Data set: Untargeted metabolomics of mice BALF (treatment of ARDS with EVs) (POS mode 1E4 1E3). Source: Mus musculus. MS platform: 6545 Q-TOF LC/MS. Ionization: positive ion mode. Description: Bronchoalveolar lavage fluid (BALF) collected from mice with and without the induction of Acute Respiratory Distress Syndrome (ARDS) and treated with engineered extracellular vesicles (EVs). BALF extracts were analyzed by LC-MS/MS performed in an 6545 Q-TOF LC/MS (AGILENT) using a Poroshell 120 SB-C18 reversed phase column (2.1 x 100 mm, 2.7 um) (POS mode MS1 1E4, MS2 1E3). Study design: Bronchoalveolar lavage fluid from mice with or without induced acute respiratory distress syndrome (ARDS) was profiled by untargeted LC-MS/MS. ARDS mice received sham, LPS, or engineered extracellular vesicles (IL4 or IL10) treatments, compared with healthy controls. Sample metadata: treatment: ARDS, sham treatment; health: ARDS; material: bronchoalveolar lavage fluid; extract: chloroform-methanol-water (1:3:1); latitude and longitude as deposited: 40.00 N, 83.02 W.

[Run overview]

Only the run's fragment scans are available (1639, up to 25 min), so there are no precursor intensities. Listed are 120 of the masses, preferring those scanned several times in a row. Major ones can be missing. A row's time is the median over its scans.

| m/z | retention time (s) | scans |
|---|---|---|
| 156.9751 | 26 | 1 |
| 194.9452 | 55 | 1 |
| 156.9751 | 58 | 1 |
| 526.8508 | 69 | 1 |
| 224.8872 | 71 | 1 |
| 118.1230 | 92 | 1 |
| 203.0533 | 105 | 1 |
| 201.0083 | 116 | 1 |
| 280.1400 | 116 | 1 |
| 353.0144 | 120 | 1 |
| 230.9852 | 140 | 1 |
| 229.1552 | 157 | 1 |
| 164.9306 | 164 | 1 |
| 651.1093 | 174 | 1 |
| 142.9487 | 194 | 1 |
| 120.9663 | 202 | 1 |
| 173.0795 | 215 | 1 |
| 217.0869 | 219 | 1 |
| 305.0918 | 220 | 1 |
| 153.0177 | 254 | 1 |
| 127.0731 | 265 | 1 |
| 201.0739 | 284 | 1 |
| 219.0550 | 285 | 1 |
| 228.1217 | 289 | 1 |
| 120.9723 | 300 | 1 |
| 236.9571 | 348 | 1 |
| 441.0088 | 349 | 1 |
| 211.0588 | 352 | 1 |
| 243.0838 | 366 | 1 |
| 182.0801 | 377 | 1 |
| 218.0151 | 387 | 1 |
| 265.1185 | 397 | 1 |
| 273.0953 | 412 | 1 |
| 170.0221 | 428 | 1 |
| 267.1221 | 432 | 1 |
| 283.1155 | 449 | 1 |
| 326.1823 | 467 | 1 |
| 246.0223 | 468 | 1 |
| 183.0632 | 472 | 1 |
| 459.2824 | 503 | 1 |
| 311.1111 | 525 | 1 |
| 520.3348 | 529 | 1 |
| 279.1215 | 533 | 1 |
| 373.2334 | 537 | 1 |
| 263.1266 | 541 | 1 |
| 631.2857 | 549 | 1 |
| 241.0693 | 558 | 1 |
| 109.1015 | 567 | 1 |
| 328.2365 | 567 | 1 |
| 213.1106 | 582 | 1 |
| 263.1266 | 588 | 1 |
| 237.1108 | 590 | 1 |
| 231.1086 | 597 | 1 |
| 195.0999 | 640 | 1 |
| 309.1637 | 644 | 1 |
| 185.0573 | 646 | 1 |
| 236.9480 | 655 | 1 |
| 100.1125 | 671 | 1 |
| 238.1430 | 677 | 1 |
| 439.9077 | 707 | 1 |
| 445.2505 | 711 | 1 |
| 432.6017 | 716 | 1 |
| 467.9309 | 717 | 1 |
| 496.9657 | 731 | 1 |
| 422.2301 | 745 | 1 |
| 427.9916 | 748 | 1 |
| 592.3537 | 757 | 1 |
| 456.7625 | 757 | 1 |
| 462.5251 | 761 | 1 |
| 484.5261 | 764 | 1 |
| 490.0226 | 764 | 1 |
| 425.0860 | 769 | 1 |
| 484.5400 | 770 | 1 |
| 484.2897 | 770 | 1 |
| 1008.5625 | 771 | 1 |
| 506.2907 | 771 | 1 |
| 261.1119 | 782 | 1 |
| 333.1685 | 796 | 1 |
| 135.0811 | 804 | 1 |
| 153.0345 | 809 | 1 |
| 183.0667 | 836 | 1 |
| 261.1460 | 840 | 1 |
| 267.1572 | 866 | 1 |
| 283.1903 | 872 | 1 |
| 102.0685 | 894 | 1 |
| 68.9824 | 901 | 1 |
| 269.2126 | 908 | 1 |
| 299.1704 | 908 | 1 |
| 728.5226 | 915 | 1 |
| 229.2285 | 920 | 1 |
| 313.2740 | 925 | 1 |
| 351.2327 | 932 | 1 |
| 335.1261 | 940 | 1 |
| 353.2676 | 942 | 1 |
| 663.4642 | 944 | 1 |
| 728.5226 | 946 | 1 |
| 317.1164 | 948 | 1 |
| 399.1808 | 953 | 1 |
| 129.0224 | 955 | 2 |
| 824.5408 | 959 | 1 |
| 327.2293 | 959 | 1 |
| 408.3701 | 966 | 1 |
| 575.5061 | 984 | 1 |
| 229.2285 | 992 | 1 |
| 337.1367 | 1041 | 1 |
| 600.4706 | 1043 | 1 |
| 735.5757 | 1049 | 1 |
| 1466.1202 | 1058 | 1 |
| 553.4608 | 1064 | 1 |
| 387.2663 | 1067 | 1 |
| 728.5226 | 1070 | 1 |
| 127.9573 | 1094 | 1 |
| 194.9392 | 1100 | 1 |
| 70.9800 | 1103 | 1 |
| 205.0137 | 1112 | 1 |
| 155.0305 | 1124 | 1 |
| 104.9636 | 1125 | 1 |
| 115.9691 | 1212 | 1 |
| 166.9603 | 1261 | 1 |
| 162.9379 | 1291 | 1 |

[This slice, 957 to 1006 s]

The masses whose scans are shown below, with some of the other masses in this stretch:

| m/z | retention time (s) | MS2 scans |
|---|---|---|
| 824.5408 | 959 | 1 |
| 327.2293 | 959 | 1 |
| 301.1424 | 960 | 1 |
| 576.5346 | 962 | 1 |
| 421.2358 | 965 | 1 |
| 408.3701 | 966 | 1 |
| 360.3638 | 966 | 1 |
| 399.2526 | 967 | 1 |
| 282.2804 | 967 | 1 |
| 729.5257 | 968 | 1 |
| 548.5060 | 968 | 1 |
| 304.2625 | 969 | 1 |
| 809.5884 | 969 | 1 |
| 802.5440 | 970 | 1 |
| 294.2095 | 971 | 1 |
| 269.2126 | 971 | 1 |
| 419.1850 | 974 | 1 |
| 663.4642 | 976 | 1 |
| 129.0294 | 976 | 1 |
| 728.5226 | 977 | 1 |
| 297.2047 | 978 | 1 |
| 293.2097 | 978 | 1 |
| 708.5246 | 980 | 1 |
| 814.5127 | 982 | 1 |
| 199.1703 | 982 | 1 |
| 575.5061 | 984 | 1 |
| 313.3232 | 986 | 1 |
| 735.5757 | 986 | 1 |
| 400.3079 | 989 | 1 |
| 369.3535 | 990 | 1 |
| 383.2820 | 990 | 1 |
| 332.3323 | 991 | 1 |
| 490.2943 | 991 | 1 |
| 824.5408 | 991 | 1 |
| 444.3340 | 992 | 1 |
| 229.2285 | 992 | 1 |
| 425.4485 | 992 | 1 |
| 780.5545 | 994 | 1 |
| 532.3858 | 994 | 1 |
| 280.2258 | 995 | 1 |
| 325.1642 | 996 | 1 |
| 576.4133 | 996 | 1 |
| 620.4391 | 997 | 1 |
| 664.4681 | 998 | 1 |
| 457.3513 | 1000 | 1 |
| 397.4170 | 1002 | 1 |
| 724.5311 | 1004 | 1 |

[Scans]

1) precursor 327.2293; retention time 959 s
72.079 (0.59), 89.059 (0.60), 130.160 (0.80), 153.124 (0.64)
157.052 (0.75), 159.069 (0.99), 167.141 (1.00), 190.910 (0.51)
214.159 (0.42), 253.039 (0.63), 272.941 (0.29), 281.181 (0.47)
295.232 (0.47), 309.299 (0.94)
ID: Unknown.

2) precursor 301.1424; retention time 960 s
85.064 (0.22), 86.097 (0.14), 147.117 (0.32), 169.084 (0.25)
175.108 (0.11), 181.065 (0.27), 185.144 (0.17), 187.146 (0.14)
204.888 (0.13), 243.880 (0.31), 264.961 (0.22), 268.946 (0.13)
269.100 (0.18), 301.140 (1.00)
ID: Not annotated.

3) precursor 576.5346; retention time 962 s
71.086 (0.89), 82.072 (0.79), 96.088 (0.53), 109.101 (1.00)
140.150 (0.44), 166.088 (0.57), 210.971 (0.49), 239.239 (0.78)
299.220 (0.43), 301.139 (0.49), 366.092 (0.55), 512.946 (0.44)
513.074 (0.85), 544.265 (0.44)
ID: No confident match or formula.

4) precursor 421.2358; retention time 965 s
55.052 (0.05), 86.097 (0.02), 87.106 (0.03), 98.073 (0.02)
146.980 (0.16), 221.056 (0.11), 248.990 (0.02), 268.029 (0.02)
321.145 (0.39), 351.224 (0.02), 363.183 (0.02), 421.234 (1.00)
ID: [M+Na]+ of C18H39O7P; probably Tri(butoxyethyl)phosphate, CCCCOCCOP(=O)(OCCOCCCC)OCCOCCCC or a near isomer. Confidence 0.83. Class: Organic phosphoric acids and derivatives.
Fragment ions: 421.234 = C18H39NaO7P+ (precursor); 321.145 = C12H27NaO6P+ (C6H12O lost); 221.056 = C6H15NaO5P+
Candidates for C18H39O7P [M+Na]+, with the chance of each: Tri(butoxyethyl)phosphate, CCCCOCCOP(=O)(OCCOCCCC)OCCOCCCC 0.47; none of these 0.53

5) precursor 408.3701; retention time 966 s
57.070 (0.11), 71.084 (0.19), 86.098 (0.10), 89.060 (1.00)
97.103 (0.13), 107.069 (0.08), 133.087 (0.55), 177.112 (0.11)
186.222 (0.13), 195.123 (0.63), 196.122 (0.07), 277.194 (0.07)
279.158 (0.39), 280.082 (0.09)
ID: [M+NH4]+ of C22H46O5; a weak lead is 2-[2-[2-(2-tetradecoxyethoxy)ethoxy]ethoxy]ethanol, CCCCCCCCCCCCCCOCCOCCOCCOCCO or something close to it. Confidence 0.51. Class: Organooxygen compounds.
Fragment ions: 195.123 = C8H19O5+; 186.222 = C12H28N+; 107.069 = C4H11O3+; 97.103 = C7H13+; 57.070 = C4H9+
Candidates for C22H46O5 [M+NH4]+, with the chance of each: 2-[2-[2-(2-tetradecoxyethoxy)ethoxy]ethoxy]ethanol, CCCCCCCCCCCCCCOCCOCCOCCOCCO 0.36; none of these 0.64

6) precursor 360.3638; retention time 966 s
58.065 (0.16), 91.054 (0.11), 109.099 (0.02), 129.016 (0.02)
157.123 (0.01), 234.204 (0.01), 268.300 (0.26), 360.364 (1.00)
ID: Cetalkonium, CCCCCCCCCCCCCCCC[N+](C)(C)Cc1ccccc1 or a close isomer (C25H46N, [M]+). Confidence 0.93. Class: Benzene and substituted derivatives.
Fragment ions: 360.364 = C25H46N+ (precursor); 268.300 = C18H38N+ (C7H8 lost); 91.054 = C7H7+; 58.065 = C3H8N+

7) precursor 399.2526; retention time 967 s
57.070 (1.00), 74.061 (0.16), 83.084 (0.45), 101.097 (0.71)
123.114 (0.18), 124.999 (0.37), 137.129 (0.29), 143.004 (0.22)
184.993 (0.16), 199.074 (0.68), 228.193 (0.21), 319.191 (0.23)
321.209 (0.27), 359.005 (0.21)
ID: Appears at about the same time as scan 4, and together they fit one molecule, C18H39O7P, as [M+Na]+ there and [M+H]+ here. [M+H]+ of C18H39O7P; best candidate, uncertain: Tri(butoxyethyl)phosphate, CCCCOCCOP(=O)(OCCOCCCC)OCCOCCCC.

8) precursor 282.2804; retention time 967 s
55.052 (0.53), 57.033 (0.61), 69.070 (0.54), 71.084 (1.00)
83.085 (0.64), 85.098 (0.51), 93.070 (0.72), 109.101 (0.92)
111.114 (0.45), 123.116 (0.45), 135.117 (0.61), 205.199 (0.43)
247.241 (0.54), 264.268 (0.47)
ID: Ion formula C18H36NO+; adduct and structure open. Confidence 0.99.
Fragment ions: 264.268 = C18H34N+ (H2O lost); 247.241 = C18H31+ (H2O + NH3 lost); 135.117 = C10H15+; 123.116 = C9H15+ (C9H21NO lost); 109.101 = C8H13+ (C10H23NO lost); 93.070 = C7H9+; 83.085 = C6H11+ (C12H25NO lost); 69.070 = C5H9+; 57.033 = C3H5O+

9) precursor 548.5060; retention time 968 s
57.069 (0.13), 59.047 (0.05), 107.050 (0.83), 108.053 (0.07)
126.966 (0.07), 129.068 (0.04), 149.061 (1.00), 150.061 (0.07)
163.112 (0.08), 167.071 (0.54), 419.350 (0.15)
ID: [M+NH4]+ of C35H62O3; a weak lead is Irganox 1076, CCCCCCCCCCCCCCCCCCOC(=O)CCc1cc(C(C)(C)C)c(O)c(C(C)(C)C)c1 or something close to it. Confidence 0.64. Class: Fatty Acyls.
Fragment ions: 167.071 = C9H11O3+; 163.112 = C11H15O+; 149.061 = C9H9O2+; 107.050 = C7H7O+; 57.069 = C4H9+

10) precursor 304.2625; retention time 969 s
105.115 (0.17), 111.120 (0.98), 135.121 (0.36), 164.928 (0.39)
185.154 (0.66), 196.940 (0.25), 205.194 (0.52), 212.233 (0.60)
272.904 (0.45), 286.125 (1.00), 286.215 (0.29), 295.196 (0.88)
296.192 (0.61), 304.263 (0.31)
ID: Ion formula C18H35NNaO+; adduct and structure open. Another ion of the same compound would help confirm this. Some main peaks are unassigned, so the spectrum may be mixed.

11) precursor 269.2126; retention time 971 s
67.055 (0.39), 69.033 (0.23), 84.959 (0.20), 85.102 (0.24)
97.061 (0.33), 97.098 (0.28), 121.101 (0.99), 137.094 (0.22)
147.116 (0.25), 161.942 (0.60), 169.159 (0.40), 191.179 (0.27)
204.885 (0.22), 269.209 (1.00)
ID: Not annotated.

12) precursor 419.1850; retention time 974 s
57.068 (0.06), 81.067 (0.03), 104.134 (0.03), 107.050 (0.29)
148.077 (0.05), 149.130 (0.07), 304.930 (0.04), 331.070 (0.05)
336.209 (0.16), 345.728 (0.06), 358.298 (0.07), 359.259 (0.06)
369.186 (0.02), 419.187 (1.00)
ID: Ion formula probably C24H28NaO5+. Another ion of the same compound would help confirm this. Confidence 0.80.
Fragment ions: 419.187 = C24H28NaO5+ (precursor); 107.050 = C7H7O+

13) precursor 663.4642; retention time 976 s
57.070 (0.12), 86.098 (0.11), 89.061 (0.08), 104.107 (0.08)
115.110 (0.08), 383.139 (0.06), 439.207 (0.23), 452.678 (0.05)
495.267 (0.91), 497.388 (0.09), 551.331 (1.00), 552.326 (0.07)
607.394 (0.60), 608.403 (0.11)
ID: No confident match or formula.

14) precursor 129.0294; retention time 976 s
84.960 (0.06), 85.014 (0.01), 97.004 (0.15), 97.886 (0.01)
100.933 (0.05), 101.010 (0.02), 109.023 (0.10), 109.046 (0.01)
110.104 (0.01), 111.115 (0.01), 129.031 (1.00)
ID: Mass differences fit HF to 109.023, CH4O to 97.004.

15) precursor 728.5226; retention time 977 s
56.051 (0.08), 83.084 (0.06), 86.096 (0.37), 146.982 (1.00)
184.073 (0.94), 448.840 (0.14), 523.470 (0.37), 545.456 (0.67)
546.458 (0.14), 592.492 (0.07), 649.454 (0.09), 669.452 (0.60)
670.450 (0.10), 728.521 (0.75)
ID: Ion formula probably C38H76NNaO8P+. Confidence 0.75. Class: Glycerophospholipids.
Fragment ions: 728.521 = C38H76NNaO8P+ (precursor); 669.452 = C35H67NaO8P+ (C3H9N lost); 146.982 = C2H5NaO4P+; 86.096 = C5H12N+; 56.051 = C3H6N+

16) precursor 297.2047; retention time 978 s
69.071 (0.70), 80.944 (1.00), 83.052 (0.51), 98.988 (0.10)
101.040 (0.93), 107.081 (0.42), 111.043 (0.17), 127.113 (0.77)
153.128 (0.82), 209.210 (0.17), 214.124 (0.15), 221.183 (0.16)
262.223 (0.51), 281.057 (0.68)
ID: Ion formula C15H30NaO4+; adduct and structure open. Another ion of the same compound would help confirm this.

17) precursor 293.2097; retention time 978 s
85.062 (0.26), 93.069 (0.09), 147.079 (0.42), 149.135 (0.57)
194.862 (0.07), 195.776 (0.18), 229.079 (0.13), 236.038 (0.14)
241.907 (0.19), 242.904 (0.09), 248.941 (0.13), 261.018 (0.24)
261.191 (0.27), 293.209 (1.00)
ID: Ion formula probably C16H30NaO3+. Another ion of the same compound would help confirm this.

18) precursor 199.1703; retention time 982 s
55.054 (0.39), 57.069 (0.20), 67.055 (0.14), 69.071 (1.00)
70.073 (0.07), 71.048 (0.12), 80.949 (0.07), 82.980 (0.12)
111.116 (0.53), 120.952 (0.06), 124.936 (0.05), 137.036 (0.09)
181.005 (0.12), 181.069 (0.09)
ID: Ion formula C12H23O2+; adduct and structure open. Confidence 1.00.
Fragment ions: 111.116 = C8H15+ (C4H8O2 lost); 71.048 = C4H7O+ (C8H16O lost); 69.071 = C5H9+ (C7H14O2 lost); 67.055 = C5H7+ (C7H16O2 lost); 57.069 = C4H9+ (C8H14O2 lost); 55.054 = C4H7+ (C8H16O2 lost)
Candidates for C12H24O3 [M+H-H2O]+, with the chance of each: CC(C)C(=O)OCC(C)(C)C(O)C(C)C 0.16; none of these 0.84

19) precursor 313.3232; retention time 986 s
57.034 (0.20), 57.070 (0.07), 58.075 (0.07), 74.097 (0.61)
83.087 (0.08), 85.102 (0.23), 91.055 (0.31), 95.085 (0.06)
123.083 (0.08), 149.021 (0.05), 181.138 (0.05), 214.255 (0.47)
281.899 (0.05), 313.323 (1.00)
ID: Ion C19H41N2O+, likely [M+H]+ of C19H40N2O; structure open. Confidence 0.93.
Fragment ions: 313.323 = C19H41N2O+ (precursor); 214.255 = C14H32N+ (C5H9NO lost); 95.085 = C7H11+; 91.055 = C7H7+; 85.102 = C6H13+; 83.087 = C6H11+; 74.097 = C4H12N+; 57.070 = C4H9+; 57.034 = C3H5O+

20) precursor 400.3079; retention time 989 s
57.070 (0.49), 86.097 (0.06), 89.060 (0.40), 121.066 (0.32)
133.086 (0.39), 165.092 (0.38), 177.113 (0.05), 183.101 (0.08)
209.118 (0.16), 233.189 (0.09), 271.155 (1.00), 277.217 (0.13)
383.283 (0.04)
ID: Ion formula C22H42NO5+; adduct and structure open. Confidence 1.00. Class: Benzene and substituted derivatives.
Fragment ions: 383.283 = C22H39O5+ (NH3 lost); 271.155 = C14H23O5+ (C8H19N lost); 209.118 = C12H17O3+; 183.101 = C10H15O3+; 165.092 = C10H13O2+; 121.066 = C8H9O+; 57.070 = C4H9+

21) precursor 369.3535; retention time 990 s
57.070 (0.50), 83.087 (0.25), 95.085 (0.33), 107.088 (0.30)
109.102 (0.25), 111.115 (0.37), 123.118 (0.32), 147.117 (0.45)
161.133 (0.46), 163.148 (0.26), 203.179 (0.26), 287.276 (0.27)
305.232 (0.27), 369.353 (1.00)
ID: Ion formula C27H45+; adduct and structure open. Confidence 0.96.
Fragment ions: 369.353 = C27H45+ (precursor); 287.276 = C21H35+ (C6H10 lost); 203.179 = C15H23+ (C12H22 lost); 163.148 = C12H19+; 161.133 = C12H17+; 147.117 = C11H15+; 123.118 = C9H15+; 109.102 = C8H13+; 95.085 = C7H11+; 83.087 = C6H11+; 57.070 = C4H9+

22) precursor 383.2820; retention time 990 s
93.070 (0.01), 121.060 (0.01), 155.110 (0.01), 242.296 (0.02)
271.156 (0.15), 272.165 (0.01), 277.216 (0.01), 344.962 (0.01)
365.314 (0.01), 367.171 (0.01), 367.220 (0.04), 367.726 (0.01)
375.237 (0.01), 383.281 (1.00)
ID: Likely Triton X-45(n=4), CC(C)(C)CC(C)(C)c1ccc(OCCOCCOCCOCCO)cc1 (C22H38O5, [M+H]+). Confidence 0.71. Class: Benzene and substituted derivatives. This scan alone may not settle the call.
Fragment ions: 383.281 = C22H39O5+ (precursor); 277.216 = C18H29O2+ from *CCOCCOc1ccc(C(C)(C)CC(C)(C)C)cc1; 271.156 = C14H23O5+ from *c1ccc(OCCOCCOCCOCCO)cc1; 93.070 = C7H9+
Candidates for C22H38O5 [M+H]+, with the chance of each: Triton X-45(n=4), CC(C)(C)CC(C)(C)c1ccc(OCCOCCOCCOCCO)cc1 0.71; none of these 0.29

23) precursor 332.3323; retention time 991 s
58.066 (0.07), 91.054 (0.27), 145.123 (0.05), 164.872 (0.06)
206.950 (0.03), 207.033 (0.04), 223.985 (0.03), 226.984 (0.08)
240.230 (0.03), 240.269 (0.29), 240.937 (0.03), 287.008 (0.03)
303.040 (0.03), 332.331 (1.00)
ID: [M]+ of C23H42N; a weak lead is Benzyl-dimethyl-tetradecylammonium, CCCCCCCCCCCCCC[N+](C)(C)Cc1ccccc1 or something close to it. Confidence 0.56. Class: Benzene and substituted derivatives.
Fragment ions: 332.331 = C23H42N+ (precursor); 240.269 = C16H34N+ (C7H8 lost); 91.054 = C7H7+; 58.066 = C3H8N+

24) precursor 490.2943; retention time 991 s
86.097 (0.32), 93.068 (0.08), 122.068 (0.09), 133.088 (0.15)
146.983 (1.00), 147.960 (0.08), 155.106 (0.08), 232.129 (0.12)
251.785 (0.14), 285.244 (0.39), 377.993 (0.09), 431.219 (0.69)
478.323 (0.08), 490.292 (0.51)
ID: A weak lead: LPC 14:0 or its isomer PC O-14:0, C22H46NO7P, [M+Na]+. Confidence 0.56.
Fragment ions: 490.292 = C22H46NNaO7P+ (precursor); 431.219 = C19H37NaO7P+ (C3H9N lost); 285.244 = C17H33O3+; 146.983 = C2H5NaO4P+; 133.088 = C6H13O3+; 86.097 = C5H12N+

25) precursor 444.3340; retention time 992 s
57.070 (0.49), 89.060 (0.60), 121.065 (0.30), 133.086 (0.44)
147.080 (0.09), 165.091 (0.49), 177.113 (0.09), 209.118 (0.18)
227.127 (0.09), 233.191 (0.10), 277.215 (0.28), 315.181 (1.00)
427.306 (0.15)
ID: Likely CC(C)(C)CC(C)(C)c1ccc(OCCOCCOCCOCCOCCO)cc1 (C24H42O6, [M+NH4]+). Confidence 0.77. Class: Benzene and substituted derivatives.
Fragment ions: 427.306 = C24H43O6+ (NH3 lost); 315.181 = C16H27O6+ from *c1ccc(OCCOCCOCCOCCOCCO)cc1; 233.191 = C16H25O+ from *CCOc1ccc(C(C)(C)CC(C)(C)C)cc1; 227.127 = C12H19O4+; 209.118 = C12H17O3+; 165.091 = C10H13O2+; 147.080 = C10H11O+; 121.065 = C8H9O+; 57.070 = C4H9+ from *C(C)(C)C
Candidates for C24H42O6 [M+NH4]+, with the chance of each: CC(C)(C)CC(C)(C)c1ccc(OCCOCCOCCOCCOCCO)cc1 0.77; none of these 0.23

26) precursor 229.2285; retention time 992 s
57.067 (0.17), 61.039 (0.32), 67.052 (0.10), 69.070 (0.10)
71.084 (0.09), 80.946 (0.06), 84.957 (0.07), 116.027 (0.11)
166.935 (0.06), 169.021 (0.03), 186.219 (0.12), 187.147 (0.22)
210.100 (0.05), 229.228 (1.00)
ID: Ion C13H29N2O+, likely [M+H]+ of C13H28N2O; structure open.

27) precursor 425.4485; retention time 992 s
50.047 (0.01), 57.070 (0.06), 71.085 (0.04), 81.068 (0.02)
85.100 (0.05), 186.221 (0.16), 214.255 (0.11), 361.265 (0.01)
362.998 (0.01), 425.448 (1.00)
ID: [M+H]+ of C27H56N2O; probably 1-dodecyl-3-tetradecylurea, CCCCCCCCCCCCCCNC(=O)NCCCCCCCCCCCC or a near isomer. Confidence 0.74. Class: Organic carbonic acids and derivatives.
Fragment ions: 425.448 = C27H57N2O+ (precursor); 214.255 = C14H32N+; 186.221 = C12H28N+; 71.085 = C5H11+; 57.070 = C4H9+

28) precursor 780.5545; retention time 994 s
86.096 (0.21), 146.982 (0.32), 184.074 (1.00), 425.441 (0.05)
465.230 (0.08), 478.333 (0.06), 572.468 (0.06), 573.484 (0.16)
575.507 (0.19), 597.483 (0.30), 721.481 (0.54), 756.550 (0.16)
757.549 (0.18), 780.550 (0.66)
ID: Ion formula probably C42H80NNaO8P+. Confidence 0.64.
Fragment ions: 780.550 = C42H80NNaO8P+ (precursor); 721.481 = C39H71NaO8P+ (C3H9N lost); 478.333 = C24H49NO6P+; 146.982 = C2H5NaO4P+; 86.096 = C5H12N+

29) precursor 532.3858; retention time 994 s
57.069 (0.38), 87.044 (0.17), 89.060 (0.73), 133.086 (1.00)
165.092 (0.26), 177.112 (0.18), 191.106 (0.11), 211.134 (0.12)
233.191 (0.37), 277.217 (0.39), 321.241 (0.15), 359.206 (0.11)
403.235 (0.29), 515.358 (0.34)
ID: Likely CC(C)(C)CC(C)(C)c1ccc(OCCOCCOCCOCCOCCOCCOCCO)cc1 (C28H50O8, [M+NH4]+). Confidence 0.78. Class: Benzene and substituted derivatives.
Fragment ions: 515.358 = C28H51O8+ (NH3 lost); 403.235 = C20H35O8+ from *c1ccc(OCCOCCOCCOCCOCCOCCOCCO)cc1; 359.206 = C18H31O7+ (C10H23NO lost); 277.217 = C18H29O2+ from *CCOCCOc1ccc(C(C)(C)CC(C)(C)C)cc1; 233.191 = C16H25O+ from *CCOc1ccc(C(C)(C)CC(C)(C)C)cc1; 211.134 = C12H19O3+; 165.092 = C10H13O2+; 87.044 = C4H7O2+; 57.069 = C4H9+ from *C(C)(C)C
Candidates for C28H50O8 [M+NH4]+, with the chance of each: CC(C)(C)CC(C)(C)c1ccc(OCCOCCOCCOCCOCCOCCOCCO)cc1 0.78; none of these 0.22

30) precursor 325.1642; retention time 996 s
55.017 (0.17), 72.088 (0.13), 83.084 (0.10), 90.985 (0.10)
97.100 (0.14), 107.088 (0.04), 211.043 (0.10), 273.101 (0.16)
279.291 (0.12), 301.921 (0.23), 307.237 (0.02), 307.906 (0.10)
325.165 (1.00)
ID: Not annotated.

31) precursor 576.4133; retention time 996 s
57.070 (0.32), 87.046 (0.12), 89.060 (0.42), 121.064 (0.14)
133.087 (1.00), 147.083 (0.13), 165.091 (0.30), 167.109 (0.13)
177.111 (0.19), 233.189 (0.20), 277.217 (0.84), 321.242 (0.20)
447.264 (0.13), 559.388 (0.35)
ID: [M+NH4]+ of C30H54O9; best candidate, uncertain: Anapoe-X-114, CC(C)(C)CC(C)(C)c1ccc(OCCOCCOCCOCCOCCOCCOCCOCCO)cc1. Confidence 0.52.
Fragment ions: 559.388 = C30H55O9+ (NH3 lost); 447.264 = C22H39O9+ (C8H19N lost); 277.217 = C18H29O2+; 233.189 = C16H25O+; 165.091 = C10H13O2+; 133.087 = C6H13O3+; 121.064 = C8H9O+; 89.060 = C4H9O2+; 87.046 = C4H7O2+; 57.070 = C4H9+
Candidates for C30H54O9 [M+NH4]+, with the chance of each: Anapoe-X-114, CC(C)(C)CC(C)(C)c1ccc(OCCOCCOCCOCCOCCOCCOCCOCCO)cc1 0.52; CCCCCCCCc1ccc(OCCOCCOCCOCCOCCOCCOCCOCCO)cc1 0.11; none of these 0.37

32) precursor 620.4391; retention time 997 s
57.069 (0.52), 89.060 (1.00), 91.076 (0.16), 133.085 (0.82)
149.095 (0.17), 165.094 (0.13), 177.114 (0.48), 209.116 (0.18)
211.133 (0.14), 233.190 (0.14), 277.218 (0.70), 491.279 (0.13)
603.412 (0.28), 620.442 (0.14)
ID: Ion C32H62NO10+, likely [M+NH4]+ of C32H58O10; structure open. Confidence 0.95.
Fragment ions: 620.442 = C32H62NO10+ (precursor); 603.412 = C32H59O10+ (NH3 lost); 277.218 = C18H29O2+; 233.190 = C16H25O+; 211.133 = C12H19O3+; 177.114 = C8H17O4+; 133.085 = C6H13O3+; 91.076 = C4H11O2+; 89.060 = C4H9O2+; 57.069 = C4H9+
Candidates for C32H58O10 [M+NH4]+, with the chance of each: Igepal CA, CC(C)(C)CC(C)(C)c1ccc(OCCOCCOCCOCCOCCOCCOCCOCCOCCO)cc1 0.48; CCCCCCCCc1ccc(OCCOCCOCCOCCOCCOCCOCCOCCOCCO)cc1 0.10; none of these 0.42

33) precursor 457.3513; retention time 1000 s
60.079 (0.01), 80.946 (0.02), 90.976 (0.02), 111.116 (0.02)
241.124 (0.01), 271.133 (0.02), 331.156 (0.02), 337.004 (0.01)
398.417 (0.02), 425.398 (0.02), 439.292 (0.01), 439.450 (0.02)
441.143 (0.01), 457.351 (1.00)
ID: Ion formula C24H50NaO6+; adduct and structure open. Another ion of the same compound would help confirm this.

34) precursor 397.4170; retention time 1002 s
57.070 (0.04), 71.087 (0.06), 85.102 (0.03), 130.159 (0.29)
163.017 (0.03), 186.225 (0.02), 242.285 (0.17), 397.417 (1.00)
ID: Ion C25H53N2O+, likely [M+H]+ of C25H52N2O; structure open. Confidence 0.99. Class: Organic carbonic acids and derivatives.
Fragment ions: 397.417 = C25H53N2O+ (precursor); 242.285 = C16H36N+ (C9H17NO lost); 130.159 = C8H20N+; 85.102 = C6H13+; 57.070 = C4H9+
Candidates for C25H52N2O [M+H]+, with the chance of each: CCCCCCCCCCCCCCCCNC(=O)NCCCCCCCC (in silico) 0.21; 1,1,3-tris(2-ethylhexyl)urea, CCCCC(CC)CNC(=O)N(CC(CC)CCCC)CC(CC)CCCC 0.04; none of these 0.75

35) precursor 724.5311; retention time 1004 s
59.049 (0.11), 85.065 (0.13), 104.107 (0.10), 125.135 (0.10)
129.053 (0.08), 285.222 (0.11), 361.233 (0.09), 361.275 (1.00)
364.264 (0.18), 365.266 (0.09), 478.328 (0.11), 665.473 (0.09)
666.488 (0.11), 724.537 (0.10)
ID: Ion formula C41H75NO7P+; adduct and structure open. Confidence 0.99. Class: Glycerophospholipids.
Fragment ions: 724.537 = C41H75NO7P+ (precursor); 666.488 = C38H69NO6P+ (C3H6O lost); 478.328 = C24H49NO6P+; 361.275 = C23H37O3+; 285.222 = C20H29O+; 104.107 = C5H14NO+; 85.065 = C5H9O+; 59.049 = C3H7O+

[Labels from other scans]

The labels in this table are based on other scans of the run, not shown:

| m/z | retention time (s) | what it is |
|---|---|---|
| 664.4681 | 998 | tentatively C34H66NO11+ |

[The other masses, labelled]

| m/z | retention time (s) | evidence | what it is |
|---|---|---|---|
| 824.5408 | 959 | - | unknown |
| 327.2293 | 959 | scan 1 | unknown |
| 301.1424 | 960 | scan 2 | unknown |
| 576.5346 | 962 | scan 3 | unknown |
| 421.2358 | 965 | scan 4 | likely Tri(butoxyethyl)phosphate or an isomer, C18H39O7P [M+Na]+, usually a lab contaminant |
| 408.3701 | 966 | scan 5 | tentatively 2-[2-[2-(2-tetradecoxyethoxy)ethoxy]ethoxy]ethanol or an isomer, C22H46O5 [M+NH4]+, usually a lab contaminant |
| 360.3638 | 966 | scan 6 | Cetalkonium or an isomer, C25H46N [M]+, usually a lab contaminant |
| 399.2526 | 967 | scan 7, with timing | probably [M+H]+ of the molecule that gives 421.2358 (likely Tri(butoxyethyl)phosphate or an isomer), usually a lab contaminant |
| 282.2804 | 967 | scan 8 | C18H36NO+ |
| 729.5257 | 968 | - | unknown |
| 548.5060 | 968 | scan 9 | tentatively Irganox 1076 or an isomer, C35H62O3 [M+NH4]+, usually a lab contaminant |
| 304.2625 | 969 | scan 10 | probably C18H35NNaO+ (the spectrum may be mixed) |
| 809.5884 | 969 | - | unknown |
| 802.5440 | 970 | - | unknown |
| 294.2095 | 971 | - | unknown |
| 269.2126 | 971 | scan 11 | unknown |
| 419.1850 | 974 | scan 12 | tentatively C24H28NaO5+ |
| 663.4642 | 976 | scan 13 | unknown |
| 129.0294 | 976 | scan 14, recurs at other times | unknown (perhaps background, or a peak's tail) |
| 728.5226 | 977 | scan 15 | tentatively C38H76NNaO8P+ |
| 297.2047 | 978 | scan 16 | probably C15H30NaO4+ |
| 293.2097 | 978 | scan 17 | tentatively C16H30NaO3+ |
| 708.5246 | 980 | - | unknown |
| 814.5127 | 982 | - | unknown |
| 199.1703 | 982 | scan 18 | C12H23O2+ |
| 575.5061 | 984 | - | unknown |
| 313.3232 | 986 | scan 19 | probably C19H40N2O [M+H]+ |
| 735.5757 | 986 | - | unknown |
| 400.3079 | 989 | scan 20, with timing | probably [M+NH4]+ of the molecule that gives 383.2820 (likely Triton X-45(n=4)), usually a lab contaminant |
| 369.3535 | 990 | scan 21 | C27H45+ |
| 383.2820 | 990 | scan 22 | likely Triton X-45(n=4), C22H38O5 [M+H]+, usually a lab contaminant |
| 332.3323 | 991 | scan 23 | tentatively Benzyl-dimethyl-tetradecylammonium or an isomer, C23H42N [M]+, usually a lab contaminant |
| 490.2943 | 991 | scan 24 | tentatively LPC 14:0 or its isomer PC O-14:0, C22H46NO7P [M+Na]+ |
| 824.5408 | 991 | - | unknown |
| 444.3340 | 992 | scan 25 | likely CC(C)(C)CC(C)(C)c1ccc(OCCOCCOCCOCCOCCO)cc1, C24H42O6 [M+NH4]+, usually a lab contaminant |
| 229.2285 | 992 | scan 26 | probably C13H28N2O [M+H]+ |
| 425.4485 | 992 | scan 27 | likely 1-dodecyl-3-tetradecylurea or an isomer, C27H56N2O [M+H]+, usually a lab contaminant |
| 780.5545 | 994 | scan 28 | tentatively C42H80NNaO8P+ |
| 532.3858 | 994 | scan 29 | likely CC(C)(C)CC(C)(C)c1ccc(OCCOCCOCCOCCOCCOCCOCCO)cc1, C28H50O8 [M+NH4]+, usually a lab contaminant |
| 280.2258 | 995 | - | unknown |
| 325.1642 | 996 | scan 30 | unknown |
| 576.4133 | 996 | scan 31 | tentatively Anapoe-X-114, C30H54O9 [M+NH4]+, usually a lab contaminant |
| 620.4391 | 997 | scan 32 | probably C32H58O10 [M+NH4]+ |
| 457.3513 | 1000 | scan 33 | probably C24H50NaO6+ |
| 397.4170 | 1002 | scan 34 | probably C25H52N2O [M+H]+ |
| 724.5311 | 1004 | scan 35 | C41H75NO7P+ |

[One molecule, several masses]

- At 965 s, 2 masses probably come from one molecule, likely Tri(butoxyethyl)phosphate or an isomer (C18H39O7P), usually a lab contaminant: 421.2358 [M+Na]+ and 399.2526 [M+H]+.
- At 990 s, 2 masses probably come from one molecule, likely Triton X-45(n=4) (C22H38O5), usually a lab contaminant: 383.2820 [M+H]+ and 400.3079 [M+NH4]+.